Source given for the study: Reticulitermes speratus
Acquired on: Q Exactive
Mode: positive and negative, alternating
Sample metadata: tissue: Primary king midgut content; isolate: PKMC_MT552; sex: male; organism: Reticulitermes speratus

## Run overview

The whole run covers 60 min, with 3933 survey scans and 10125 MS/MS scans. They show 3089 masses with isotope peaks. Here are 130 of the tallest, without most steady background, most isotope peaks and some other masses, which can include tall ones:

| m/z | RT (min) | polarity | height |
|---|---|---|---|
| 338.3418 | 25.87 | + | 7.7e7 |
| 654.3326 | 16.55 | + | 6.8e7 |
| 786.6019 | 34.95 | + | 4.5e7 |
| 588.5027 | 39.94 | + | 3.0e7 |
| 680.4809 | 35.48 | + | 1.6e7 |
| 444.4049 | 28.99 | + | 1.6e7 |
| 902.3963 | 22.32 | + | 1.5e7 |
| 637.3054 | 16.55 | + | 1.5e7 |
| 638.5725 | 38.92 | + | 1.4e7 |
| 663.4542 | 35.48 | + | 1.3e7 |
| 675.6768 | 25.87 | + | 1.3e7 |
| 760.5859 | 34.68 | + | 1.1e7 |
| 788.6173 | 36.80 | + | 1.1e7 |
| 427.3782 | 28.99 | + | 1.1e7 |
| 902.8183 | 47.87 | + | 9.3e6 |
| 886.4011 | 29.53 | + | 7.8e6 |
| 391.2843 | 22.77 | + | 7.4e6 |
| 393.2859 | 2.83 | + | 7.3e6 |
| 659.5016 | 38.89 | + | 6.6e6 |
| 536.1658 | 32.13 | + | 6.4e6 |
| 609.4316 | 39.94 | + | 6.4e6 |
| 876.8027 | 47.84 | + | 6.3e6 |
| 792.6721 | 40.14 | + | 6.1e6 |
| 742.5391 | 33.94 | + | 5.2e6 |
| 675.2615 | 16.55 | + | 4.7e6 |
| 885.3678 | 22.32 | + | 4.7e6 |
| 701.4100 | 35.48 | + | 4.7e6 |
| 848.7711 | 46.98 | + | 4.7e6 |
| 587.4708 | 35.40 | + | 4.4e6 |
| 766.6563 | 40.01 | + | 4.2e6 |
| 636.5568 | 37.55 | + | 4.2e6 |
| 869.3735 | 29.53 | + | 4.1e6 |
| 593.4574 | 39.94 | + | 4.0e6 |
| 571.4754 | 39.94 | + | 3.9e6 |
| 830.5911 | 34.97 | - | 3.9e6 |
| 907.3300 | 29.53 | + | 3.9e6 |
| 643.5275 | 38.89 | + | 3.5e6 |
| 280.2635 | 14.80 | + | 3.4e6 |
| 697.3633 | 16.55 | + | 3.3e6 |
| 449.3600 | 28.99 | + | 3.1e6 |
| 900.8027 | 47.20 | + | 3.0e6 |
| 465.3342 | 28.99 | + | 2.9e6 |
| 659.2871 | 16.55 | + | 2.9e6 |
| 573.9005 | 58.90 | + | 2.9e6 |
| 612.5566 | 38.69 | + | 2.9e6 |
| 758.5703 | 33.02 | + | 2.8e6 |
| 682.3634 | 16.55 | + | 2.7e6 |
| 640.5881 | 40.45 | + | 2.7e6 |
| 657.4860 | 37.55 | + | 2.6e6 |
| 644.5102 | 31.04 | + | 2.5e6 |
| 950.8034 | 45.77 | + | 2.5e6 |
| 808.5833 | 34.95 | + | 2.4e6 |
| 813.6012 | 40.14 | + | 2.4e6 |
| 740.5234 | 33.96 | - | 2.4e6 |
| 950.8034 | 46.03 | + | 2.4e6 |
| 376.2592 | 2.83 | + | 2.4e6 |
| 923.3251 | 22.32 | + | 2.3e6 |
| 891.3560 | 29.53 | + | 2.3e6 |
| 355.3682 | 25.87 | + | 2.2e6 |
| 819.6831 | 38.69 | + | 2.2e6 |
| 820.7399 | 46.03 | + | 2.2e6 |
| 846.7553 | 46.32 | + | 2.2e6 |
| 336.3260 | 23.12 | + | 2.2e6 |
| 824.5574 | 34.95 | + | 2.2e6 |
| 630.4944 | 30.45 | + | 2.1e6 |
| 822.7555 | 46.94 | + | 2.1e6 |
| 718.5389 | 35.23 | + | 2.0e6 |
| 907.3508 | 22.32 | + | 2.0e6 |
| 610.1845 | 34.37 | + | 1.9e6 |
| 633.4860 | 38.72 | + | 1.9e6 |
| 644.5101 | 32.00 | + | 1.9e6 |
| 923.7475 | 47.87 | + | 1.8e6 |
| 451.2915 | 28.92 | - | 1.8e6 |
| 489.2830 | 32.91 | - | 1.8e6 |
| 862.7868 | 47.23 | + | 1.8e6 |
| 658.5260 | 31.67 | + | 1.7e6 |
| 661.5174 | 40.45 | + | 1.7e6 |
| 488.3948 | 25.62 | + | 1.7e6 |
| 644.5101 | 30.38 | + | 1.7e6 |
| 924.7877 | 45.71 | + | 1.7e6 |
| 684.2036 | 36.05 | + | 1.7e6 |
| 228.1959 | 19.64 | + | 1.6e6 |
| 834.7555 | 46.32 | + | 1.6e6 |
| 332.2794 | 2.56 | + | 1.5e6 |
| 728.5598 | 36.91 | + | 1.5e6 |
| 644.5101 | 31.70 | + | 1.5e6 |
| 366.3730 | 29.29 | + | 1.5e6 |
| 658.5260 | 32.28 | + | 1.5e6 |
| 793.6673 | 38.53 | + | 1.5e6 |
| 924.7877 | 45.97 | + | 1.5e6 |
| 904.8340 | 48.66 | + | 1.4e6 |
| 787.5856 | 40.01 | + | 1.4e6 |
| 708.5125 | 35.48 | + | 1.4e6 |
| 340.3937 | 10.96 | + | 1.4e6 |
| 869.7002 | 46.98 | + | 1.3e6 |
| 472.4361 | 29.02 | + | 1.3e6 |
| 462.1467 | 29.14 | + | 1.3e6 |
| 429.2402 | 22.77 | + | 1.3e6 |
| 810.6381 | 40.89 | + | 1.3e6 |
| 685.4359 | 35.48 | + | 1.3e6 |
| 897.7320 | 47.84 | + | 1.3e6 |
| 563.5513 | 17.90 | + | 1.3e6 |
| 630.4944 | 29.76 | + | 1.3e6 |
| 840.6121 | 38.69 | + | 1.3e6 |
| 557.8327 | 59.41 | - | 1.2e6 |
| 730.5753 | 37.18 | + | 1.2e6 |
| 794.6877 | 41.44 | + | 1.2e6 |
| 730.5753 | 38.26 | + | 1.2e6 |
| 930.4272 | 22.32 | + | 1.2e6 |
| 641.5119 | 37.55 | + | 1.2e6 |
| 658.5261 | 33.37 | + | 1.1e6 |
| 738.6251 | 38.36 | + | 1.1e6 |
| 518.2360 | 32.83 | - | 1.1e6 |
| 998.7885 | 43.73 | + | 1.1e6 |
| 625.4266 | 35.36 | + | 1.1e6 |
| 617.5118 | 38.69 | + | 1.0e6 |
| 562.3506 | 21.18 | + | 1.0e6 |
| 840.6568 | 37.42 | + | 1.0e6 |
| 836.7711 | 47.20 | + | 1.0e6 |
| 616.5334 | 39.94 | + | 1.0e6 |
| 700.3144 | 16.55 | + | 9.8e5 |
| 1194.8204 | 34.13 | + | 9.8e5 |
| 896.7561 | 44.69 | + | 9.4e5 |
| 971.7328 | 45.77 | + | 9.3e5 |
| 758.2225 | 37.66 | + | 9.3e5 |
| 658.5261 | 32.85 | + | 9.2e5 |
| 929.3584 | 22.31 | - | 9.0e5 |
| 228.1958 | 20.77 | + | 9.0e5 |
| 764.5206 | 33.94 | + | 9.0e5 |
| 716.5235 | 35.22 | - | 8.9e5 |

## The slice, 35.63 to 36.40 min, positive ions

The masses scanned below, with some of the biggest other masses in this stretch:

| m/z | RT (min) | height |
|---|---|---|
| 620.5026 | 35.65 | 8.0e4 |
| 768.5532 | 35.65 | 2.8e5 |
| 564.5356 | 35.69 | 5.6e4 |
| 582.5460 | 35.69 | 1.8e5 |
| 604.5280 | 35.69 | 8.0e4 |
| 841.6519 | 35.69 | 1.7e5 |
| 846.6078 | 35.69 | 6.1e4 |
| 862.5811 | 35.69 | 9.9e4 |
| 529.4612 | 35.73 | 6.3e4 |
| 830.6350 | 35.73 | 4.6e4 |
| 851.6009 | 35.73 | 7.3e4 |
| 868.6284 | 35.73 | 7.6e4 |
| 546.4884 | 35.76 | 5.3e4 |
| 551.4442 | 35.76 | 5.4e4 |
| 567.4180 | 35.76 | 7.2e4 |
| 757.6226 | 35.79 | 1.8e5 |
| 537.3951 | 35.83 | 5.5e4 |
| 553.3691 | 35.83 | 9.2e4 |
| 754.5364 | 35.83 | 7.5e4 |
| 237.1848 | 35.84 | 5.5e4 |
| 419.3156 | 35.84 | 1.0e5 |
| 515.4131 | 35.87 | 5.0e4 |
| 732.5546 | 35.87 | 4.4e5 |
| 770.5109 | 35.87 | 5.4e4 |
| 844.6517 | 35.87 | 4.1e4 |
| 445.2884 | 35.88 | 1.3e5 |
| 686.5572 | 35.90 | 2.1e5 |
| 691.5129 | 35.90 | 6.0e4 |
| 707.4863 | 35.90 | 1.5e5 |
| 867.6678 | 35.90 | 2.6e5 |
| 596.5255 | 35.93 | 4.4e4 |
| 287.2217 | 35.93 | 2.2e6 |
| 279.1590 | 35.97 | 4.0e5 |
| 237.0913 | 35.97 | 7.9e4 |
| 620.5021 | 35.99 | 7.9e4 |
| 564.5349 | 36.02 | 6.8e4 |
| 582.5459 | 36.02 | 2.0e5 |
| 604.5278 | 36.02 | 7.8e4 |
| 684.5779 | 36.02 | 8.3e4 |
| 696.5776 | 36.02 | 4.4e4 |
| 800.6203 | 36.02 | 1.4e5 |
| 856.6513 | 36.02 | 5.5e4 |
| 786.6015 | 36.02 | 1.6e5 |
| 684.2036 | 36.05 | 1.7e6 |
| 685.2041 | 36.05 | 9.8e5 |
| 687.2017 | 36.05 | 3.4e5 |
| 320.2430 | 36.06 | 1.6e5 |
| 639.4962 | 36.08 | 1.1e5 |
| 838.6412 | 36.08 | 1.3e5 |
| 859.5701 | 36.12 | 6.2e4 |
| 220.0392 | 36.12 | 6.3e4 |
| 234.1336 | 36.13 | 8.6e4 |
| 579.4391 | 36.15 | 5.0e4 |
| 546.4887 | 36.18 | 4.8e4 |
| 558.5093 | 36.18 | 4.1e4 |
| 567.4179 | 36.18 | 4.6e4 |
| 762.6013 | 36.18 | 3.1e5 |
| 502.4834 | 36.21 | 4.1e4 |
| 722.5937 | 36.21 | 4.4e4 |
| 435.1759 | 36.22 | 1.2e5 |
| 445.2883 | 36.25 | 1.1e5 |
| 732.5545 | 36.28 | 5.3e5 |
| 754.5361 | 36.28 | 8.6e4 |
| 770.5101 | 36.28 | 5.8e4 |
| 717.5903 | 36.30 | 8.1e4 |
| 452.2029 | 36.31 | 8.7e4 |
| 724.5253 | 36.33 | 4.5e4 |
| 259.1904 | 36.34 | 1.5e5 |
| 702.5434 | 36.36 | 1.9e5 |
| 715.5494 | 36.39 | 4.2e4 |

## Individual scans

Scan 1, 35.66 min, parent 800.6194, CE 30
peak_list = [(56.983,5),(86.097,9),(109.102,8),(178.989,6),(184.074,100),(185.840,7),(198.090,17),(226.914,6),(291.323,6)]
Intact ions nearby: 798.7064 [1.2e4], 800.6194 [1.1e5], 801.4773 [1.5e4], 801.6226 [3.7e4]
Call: Ion formula C45H87NO8P+; adduct and structure open. Class: Glycerophospholipids.
Assigned peaks:
  198.090: C6H17NO4P+
  184.074: C5H15NO4P+
  109.102: C8H13+
  86.097: C5H12N+

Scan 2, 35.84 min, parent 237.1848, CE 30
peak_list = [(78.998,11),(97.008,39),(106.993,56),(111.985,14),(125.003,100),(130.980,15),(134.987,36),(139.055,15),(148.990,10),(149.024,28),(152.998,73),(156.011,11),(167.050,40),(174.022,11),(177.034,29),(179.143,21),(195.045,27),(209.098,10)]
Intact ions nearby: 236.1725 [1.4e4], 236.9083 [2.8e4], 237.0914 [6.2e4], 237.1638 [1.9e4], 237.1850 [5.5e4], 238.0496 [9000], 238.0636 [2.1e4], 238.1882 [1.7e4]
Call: Best ion formula, uncertain: C15H25O2+. This spectrum alone may not be enough to confirm it. Some main peaks are unassigned, so the spectrum may be mixed. The spectrum may be mixed.

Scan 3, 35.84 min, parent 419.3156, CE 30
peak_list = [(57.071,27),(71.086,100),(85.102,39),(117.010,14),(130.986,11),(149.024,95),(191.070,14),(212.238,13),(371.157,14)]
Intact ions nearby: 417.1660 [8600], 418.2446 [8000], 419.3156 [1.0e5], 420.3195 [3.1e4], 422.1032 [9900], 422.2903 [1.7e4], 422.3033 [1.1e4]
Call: Ion C26H43O4+, likely [M+H]+ of C26H42O4; structure open.
Assigned peaks:
  191.070: C11H11O3+
  149.024: C8H5O3+
  85.102: C6H13+
  71.086: C5H11+
  57.071: C4H9+

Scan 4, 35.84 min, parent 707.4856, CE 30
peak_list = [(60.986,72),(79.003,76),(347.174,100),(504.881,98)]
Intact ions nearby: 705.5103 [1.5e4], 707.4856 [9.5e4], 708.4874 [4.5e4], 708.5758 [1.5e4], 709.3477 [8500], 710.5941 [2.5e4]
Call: Best ion formula, uncertain: C39H72KO8+. This ion alone may not settle the call.

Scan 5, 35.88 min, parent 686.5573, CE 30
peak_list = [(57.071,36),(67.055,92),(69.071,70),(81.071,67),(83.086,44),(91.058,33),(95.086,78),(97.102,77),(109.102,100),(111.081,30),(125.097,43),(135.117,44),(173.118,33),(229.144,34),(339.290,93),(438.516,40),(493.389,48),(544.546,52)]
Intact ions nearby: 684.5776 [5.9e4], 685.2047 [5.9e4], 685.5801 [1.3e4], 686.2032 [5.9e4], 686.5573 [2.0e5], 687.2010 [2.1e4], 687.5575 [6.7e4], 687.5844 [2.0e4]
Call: Elutes with scan 4, and the two masses fit one molecule, C39H72O8, as [M+K]+ there and [M+NH4]+ here. So this ion is probably C39H76NO8+.
Assigned peaks:
  544.546: C37H70NO+
  339.290: C21H39O3+
  229.144: C12H21O4+
  173.118: C9H17O3+
  135.117: C10H15+
  125.097: C8H13O+
  111.081: C7H11O+
  109.102: C8H13+
  97.102: C7H13+
  95.086: C7H11+
  83.086: C6H11+
  81.071: C6H9+
  69.071: C5H9+
  67.055: C5H7+
  57.071: C4H9+

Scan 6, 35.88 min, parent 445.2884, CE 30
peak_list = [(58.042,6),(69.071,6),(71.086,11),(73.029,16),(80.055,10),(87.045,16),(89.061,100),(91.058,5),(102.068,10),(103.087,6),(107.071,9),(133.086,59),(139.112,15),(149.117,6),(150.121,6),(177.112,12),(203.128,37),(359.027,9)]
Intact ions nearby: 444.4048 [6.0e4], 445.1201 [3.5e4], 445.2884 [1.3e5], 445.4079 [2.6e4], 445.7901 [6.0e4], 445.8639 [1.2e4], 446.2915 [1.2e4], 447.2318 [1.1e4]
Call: Formula: undetermined. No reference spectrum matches. The spectrum may be mixed.

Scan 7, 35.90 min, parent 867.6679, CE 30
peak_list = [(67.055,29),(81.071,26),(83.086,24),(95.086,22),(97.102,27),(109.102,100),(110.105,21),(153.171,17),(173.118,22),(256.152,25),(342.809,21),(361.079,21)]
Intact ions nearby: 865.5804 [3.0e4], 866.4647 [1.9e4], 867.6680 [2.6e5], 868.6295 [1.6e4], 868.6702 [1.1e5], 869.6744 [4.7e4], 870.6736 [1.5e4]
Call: Formula: undetermined. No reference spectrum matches.

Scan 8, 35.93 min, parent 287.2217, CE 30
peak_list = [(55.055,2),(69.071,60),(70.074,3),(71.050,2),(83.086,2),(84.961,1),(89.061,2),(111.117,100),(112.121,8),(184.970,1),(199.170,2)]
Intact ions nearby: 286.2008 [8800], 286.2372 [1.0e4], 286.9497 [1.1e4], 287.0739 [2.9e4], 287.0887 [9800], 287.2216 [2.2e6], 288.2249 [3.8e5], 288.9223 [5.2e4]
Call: Putatively 2,2,4-Trimethyl-1,3-pentadienol diisobutyrate (C16H30O4, [M+H]+): CC(C)C(=O)OCC(C)(C)C(OC(=O)C(C)C)C(C)C.
Assigned peaks:
  111.117: C8H15+
  71.050: C4H7O+
  69.071: C5H9+
  55.055: C4H7+

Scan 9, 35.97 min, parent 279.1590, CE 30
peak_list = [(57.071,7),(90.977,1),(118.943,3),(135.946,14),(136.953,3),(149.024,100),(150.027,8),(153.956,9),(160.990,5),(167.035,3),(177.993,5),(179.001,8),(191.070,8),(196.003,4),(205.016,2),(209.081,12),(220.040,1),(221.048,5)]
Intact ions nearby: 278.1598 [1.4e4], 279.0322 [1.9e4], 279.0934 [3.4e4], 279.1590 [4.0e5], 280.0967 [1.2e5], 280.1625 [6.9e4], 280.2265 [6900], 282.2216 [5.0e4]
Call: Ion C16H23O4+, likely [M+H]+ of C16H22O4; structure open. Class: Benzene and substituted derivatives.
Assigned peaks:
  209.081: C11H13O4+
  191.070: C11H11O3+
  149.024: C8H5O3+
  57.071: C4H9+

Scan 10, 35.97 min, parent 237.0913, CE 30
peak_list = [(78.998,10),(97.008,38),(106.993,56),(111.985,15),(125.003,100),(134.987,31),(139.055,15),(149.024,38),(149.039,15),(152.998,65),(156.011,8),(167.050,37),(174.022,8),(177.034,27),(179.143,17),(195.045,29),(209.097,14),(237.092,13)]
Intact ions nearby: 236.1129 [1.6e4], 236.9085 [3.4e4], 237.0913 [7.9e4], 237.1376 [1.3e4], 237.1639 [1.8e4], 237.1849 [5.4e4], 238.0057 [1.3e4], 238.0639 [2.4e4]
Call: Formula: undetermined. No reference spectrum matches. The spectrum may be mixed.

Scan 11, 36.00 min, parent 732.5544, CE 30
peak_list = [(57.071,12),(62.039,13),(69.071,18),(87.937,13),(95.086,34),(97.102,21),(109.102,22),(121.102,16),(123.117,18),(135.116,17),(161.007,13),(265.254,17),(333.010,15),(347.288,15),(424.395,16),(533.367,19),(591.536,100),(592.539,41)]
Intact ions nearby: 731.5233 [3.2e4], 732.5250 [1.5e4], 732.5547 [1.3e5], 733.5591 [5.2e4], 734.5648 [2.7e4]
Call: Fragments are those of a phosphatidylethanolamine. Mass fits PE 35:1, C40H78NO8P, as [M+H]+.
Assigned peaks:
  591.536: C38H71O4+
  265.254: C18H33O+
  123.117: C9H15+
  121.102: C9H13+
  109.102: C8H13+
  97.102: C7H13+
  95.086: C7H11+
  69.071: C5H9+
  57.071: C4H9+

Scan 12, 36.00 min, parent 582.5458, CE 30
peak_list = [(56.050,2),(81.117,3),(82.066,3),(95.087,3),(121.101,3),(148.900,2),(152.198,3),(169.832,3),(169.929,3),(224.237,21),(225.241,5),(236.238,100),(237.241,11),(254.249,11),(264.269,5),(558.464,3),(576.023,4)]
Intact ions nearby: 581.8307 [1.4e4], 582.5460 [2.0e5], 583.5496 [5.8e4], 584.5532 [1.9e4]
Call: Ion C36H72NO4+, likely [M+H]+ of C36H71NO4; structure open. Class: Sphingolipids.
Assigned peaks:
  264.269: C18H34N+
  254.249: C16H32NO+
  236.238: C16H30N+
  224.237: C15H30N+

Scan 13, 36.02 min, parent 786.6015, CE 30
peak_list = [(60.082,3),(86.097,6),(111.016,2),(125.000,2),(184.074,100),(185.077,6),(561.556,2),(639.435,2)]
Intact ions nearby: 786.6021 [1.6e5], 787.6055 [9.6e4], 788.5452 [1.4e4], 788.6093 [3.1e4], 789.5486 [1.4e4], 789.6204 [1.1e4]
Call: Level 3: PC 36:2 | C44H84NO8P | [M+H]+.
Assigned peaks:
  184.074: C5H15NO4P+
  86.097: C5H12N+

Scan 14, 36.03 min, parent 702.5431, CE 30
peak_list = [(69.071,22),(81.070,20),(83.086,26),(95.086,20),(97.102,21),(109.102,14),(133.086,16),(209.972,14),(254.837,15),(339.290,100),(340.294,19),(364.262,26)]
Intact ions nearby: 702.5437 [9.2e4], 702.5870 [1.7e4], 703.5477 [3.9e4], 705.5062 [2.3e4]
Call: Ion formula C39H77NO7P+; adduct and structure open.
Assigned peaks:
  364.262: C18H39NO4P+
  339.290: C21H39O3+
  109.102: C8H13+
  97.102: C7H13+
  95.086: C7H11+
  83.086: C6H11+
  81.070: C6H9+
  69.071: C5H9+

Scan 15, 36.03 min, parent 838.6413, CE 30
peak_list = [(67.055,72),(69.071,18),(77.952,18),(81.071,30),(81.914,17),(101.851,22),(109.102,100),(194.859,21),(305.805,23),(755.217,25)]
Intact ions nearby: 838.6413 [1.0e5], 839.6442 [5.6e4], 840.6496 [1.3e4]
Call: Formula: undetermined. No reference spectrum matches.

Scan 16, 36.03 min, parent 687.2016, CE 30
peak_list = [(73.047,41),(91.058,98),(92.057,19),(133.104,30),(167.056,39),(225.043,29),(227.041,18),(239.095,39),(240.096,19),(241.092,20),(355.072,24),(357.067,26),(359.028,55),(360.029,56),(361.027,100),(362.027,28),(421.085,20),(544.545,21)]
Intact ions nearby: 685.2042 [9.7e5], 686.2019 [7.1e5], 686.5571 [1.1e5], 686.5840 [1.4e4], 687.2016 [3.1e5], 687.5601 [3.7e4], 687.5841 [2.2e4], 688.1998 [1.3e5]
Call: Likely siloxane background ion. A better scan would help confirm this.

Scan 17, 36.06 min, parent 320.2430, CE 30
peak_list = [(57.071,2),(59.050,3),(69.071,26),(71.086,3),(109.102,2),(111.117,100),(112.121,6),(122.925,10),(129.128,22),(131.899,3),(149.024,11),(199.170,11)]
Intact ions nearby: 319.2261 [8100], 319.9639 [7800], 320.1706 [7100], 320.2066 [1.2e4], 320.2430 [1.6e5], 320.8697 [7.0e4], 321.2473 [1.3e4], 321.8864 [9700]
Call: Ion C16H34NO5+, likely [M+NH4]+ of C16H30O5; structure open.
Assigned peaks:
  199.170: C12H23O2+
  129.128: C8H17O+
  111.117: C8H15+
  69.071: C5H9+

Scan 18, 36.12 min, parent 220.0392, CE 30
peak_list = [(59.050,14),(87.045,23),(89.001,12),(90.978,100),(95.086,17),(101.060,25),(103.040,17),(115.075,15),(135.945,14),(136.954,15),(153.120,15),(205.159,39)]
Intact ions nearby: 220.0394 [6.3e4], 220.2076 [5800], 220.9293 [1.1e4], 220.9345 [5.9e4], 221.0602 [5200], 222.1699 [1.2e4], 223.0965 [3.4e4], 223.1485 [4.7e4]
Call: Formula: undetermined. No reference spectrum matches.

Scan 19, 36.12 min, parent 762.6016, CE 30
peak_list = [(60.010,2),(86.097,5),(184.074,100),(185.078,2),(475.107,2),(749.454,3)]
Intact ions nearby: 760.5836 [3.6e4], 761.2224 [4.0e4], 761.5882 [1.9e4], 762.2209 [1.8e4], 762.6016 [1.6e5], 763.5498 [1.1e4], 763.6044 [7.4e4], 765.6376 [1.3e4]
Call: phosphatidylcholine; PC 34:0; C42H84NO8P; [M+H]+.
Assigned peaks:
  184.074: C5H15NO4P+
  86.097: C5H12N+

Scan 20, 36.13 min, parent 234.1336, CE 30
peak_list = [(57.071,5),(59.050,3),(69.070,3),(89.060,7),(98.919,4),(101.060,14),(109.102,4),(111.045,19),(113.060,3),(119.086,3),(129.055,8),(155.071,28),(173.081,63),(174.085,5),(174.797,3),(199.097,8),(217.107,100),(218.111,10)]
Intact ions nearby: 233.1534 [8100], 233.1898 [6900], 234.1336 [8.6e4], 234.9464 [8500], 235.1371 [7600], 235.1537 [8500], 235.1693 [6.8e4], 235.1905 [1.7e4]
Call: Ion formula C10H20NO5+; adduct and structure open.
Assigned peaks:
  217.107: C10H17O5+
  199.097: C10H15O4+
  173.081: C8H13O4+
  155.071: C8H11O3+
  129.055: C6H9O3+
  111.045: C6H7O2+
  101.060: C5H9O2+
  89.060: C4H9O2+
  57.071: C4H9+

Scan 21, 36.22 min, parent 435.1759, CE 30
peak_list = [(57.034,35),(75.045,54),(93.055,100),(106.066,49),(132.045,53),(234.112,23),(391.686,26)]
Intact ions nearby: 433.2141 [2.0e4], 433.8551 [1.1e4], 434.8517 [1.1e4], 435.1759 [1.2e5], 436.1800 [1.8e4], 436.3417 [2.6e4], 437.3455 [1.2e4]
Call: Best ion formula, uncertain: C21H27N2O8+.
Possible structures for C21H26N2O8 [M+H]+ (probability):
  O=C(Nc1ccc(Cc2ccc(NC(=O)OCC(O)CO)cc2)cc1)OCC(O)CO (in silico) 18%
  other 82%
Assigned peaks:
  234.112: C13H16NO3+
  132.045: C8H6NO+
  106.066: C7H8N+
  93.055: C3H9O3+
  75.045: C3H7O2+
  57.034: C3H5O+

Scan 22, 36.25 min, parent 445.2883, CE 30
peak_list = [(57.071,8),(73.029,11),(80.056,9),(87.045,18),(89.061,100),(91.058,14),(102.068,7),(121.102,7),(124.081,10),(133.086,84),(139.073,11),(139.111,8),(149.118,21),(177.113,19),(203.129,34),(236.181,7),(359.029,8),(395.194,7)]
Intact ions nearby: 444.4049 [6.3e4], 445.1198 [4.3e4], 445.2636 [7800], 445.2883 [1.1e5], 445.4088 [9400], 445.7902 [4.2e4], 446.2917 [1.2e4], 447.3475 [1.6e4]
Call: Formula: undetermined. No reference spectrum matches.

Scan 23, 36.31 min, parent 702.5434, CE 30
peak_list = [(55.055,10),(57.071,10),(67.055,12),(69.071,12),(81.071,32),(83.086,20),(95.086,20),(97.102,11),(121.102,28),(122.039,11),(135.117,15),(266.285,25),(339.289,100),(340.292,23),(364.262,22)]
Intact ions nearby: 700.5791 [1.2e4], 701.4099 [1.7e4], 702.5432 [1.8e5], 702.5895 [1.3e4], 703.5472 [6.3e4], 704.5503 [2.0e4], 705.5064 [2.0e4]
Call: Ion formula C39H77NO7P+; adduct and structure open. Class: Glycerophospholipids.
Assigned peaks:
  364.262: C18H39NO4P+
  266.285: C18H36N+
  135.117: C10H15+
  121.102: C9H13+
  97.102: C7H13+
  95.086: C7H11+
  83.086: C6H11+
  81.071: C6H9+
  69.071: C5H9+
  67.055: C5H7+
  57.071: C4H9+
  55.055: C4H7+

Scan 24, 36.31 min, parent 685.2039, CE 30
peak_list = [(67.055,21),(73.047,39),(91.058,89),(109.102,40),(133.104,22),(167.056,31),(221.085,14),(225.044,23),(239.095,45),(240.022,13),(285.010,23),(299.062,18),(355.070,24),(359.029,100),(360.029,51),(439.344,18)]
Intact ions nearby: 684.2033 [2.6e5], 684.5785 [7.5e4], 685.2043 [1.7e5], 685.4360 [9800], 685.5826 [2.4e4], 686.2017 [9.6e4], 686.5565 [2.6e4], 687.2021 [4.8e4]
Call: Likely siloxane background ion.

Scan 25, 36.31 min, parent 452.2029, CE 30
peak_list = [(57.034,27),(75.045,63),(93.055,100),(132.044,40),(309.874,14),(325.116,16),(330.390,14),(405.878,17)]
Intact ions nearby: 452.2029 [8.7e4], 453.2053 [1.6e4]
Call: Ion C21H30N3O8+, likely [M+NH4]+ of C21H26N2O8; structure open. Class: Benzene and substituted derivatives. A better scan would help confirm this.
Possible structures for C21H26N2O8 [M+NH4]+ (probability):
  O=C(Nc1ccc(Cc2ccc(NC(=O)OCC(O)CO)cc2)cc1)OCC(O)CO (in silico) 17%
  O=C(Nc1ccc(Cc2ccc(NC(=O)OC(CO)CO)cc2)cc1)OC(CO)CO 5%
  other 78%
Assigned peaks:
  325.116: C15H19NO7+•
  132.044: C8H6NO+
  93.055: C3H9O3+
  75.045: C3H7O2+
  57.034: C3H5O+

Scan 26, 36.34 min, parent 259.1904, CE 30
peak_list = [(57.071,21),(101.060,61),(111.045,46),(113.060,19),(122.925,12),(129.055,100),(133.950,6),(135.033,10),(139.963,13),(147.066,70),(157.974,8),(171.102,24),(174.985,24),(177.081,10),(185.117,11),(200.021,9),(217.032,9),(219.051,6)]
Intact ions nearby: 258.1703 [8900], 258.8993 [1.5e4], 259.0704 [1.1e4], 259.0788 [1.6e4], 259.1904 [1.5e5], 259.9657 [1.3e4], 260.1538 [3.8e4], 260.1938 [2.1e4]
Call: [M+H]+ of C14H26O4; best candidate, uncertain: dibutyladipate, CCCCOC(=O)CCCCC(=O)OCCCC. Class: Fatty Acyls.
Possible structures for C14H26O4 [M+H]+ (probability):
  dibutyladipate, CCCCOC(=O)CCCCC(=O)OCCCC 54%
  Diisobutyl adipate, CC(C)COC(=O)CCCCC(=O)OCC(C)C 19%
  other 27%
Assigned peaks:
  185.117: C10H17O3+
  171.102: C9H15O3+
  147.066: C6H11O4+
  129.055: C6H9O3+
  113.060: C6H9O2+
  111.045: C6H7O2+
  101.060: C5H9O2+
  57.071: C4H9+

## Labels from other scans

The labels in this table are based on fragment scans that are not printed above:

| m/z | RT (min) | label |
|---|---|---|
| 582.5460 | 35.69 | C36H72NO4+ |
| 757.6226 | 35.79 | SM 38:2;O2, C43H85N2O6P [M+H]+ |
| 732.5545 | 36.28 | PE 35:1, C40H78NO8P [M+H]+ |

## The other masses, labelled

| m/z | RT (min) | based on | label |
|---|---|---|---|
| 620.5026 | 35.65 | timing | probably [M+K]+ of the molecule that gives 582.5460 (C36H71NO4) |
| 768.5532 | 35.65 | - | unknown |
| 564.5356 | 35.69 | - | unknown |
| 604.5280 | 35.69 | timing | probably [M+Na]+ of the molecule that gives 582.5460 (C36H71NO4) |
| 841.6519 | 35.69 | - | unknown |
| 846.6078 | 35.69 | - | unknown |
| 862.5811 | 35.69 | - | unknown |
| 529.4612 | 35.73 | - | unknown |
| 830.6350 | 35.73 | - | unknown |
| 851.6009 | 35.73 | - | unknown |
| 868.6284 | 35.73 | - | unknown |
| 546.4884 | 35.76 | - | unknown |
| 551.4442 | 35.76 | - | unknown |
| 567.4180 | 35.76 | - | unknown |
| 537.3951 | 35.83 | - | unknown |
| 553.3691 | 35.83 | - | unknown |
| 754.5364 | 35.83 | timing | probably [M+Na]+ of the molecule that gives 732.5546 (PE 35:1) |
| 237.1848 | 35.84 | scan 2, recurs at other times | tentatively C15H25O2+ (the spectrum may be mixed) (perhaps background, or a peak's tail) |
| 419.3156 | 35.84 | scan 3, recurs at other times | probably C26H42O4 [M+H]+ (perhaps background, or a peak's tail) |
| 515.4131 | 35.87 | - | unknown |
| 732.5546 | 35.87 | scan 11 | PE 35:1, C40H78NO8P [M+H]+ |
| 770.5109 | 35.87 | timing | probably [M+K]+ of the molecule that gives 732.5546 (PE 35:1) |
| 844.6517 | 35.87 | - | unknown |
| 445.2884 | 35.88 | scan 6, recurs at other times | unknown (perhaps background, or a peak's tail) |
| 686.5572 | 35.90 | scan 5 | tentatively C39H76NO8+, which with 691.5129 and 707.4863 fits [M+NH4]+ of C39H72O8 |
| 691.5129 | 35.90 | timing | probably [M+Na]+ of the molecule that gives 686.5572 (tentatively C39H72O8) |
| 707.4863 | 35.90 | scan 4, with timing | probably [M+K]+ of the molecule that gives 686.5572 (tentatively C39H72O8) |
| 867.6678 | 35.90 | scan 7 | unknown |
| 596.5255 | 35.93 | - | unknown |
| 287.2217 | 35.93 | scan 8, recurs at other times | putatively 2,2,4-Trimethyl-1,3-pentadienol diisobutyrate, C16H30O4 [M+H]+, usually a lab contaminant (perhaps background, or a peak's tail) |
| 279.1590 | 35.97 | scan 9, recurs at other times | probably C16H22O4 [M+H]+ (perhaps background, or a peak's tail) |
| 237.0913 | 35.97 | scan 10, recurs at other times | unknown (perhaps background, or a peak's tail) |
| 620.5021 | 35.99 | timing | probably [M+K]+ of the molecule that gives 582.5459 (C36H71NO4) |
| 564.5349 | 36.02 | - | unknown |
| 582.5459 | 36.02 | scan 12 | probably C36H71NO4 [M+H]+ |
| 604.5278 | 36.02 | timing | probably [M+Na]+ of the molecule that gives 582.5459 (C36H71NO4) |
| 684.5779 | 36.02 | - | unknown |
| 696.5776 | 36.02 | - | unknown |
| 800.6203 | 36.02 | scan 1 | C45H87NO8P+ |
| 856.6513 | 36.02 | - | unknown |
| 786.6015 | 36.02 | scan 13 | PC 36:2, C44H84NO8P [M+H]+ |
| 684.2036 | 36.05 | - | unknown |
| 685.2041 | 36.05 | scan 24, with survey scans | probably an isotope peak of 684.2036 |
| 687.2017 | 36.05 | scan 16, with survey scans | probably an isotope peak of 684.2036 |
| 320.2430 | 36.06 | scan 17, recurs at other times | probably C16H30O5 [M+NH4]+ (perhaps background, or a peak's tail) |
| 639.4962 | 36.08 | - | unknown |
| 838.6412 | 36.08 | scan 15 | unknown |
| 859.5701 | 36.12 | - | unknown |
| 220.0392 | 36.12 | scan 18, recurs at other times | unknown (perhaps background, or a peak's tail) |
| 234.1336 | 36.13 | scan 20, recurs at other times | C10H20NO5+ (perhaps background, or a peak's tail) |
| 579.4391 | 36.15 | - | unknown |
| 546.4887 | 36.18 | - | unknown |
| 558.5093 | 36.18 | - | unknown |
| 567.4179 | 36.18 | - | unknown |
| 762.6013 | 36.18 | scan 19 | PC 34:0, C42H84NO8P [M+H]+ |
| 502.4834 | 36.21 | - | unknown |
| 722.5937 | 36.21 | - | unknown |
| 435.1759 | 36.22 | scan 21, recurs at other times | tentatively C21H27N2O8+ (perhaps background, or a peak's tail) |
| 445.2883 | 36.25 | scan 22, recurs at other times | unknown (perhaps background, or a peak's tail) |
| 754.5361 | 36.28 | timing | probably [M+Na]+ of the molecule that gives 732.5545 (PE 35:1) |
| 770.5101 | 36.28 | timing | probably [M+K]+ of the molecule that gives 732.5545 (PE 35:1) |
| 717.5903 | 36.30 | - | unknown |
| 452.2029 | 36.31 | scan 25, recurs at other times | probably C21H26N2O8 [M+NH4]+ (perhaps background, or a peak's tail) |
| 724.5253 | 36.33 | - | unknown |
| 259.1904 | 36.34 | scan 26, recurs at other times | tentatively dibutyladipate, C14H26O4 [M+H]+, usually a lab contaminant (perhaps background, or a peak's tail) |
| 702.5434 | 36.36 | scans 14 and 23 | C39H77NO7P+ |
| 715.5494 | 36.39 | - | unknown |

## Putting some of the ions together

- At 35.69 min, 3 masses probably come from one molecule, C36H71NO4: 582.5460 [M+H]+, 604.5280 [M+Na]+ and 620.5026 [M+K]+.
- At 35.87 min, 3 masses probably come from one molecule, PE 35:1 (C40H78NO8P): 732.5546 [M+H]+, 754.5364 [M+Na]+ and 770.5109 [M+K]+.
- At 35.90 min, 3 masses probably come from one molecule, C39H72O8: 686.5572 [M+NH4]+, 691.5129 [M+Na]+ and 707.4863 [M+K]+.
- At 36.02 min, 3 masses probably come from one molecule, C36H71NO4: 582.5459 [M+H]+, 604.5278 [M+Na]+ and 620.5021 [M+K]+.
- At 36.28 min, 3 masses probably come from one molecule, PE 35:1 (C40H78NO8P): 732.5545 [M+H]+, 754.5361 [M+Na]+ and 770.5101 [M+K]+.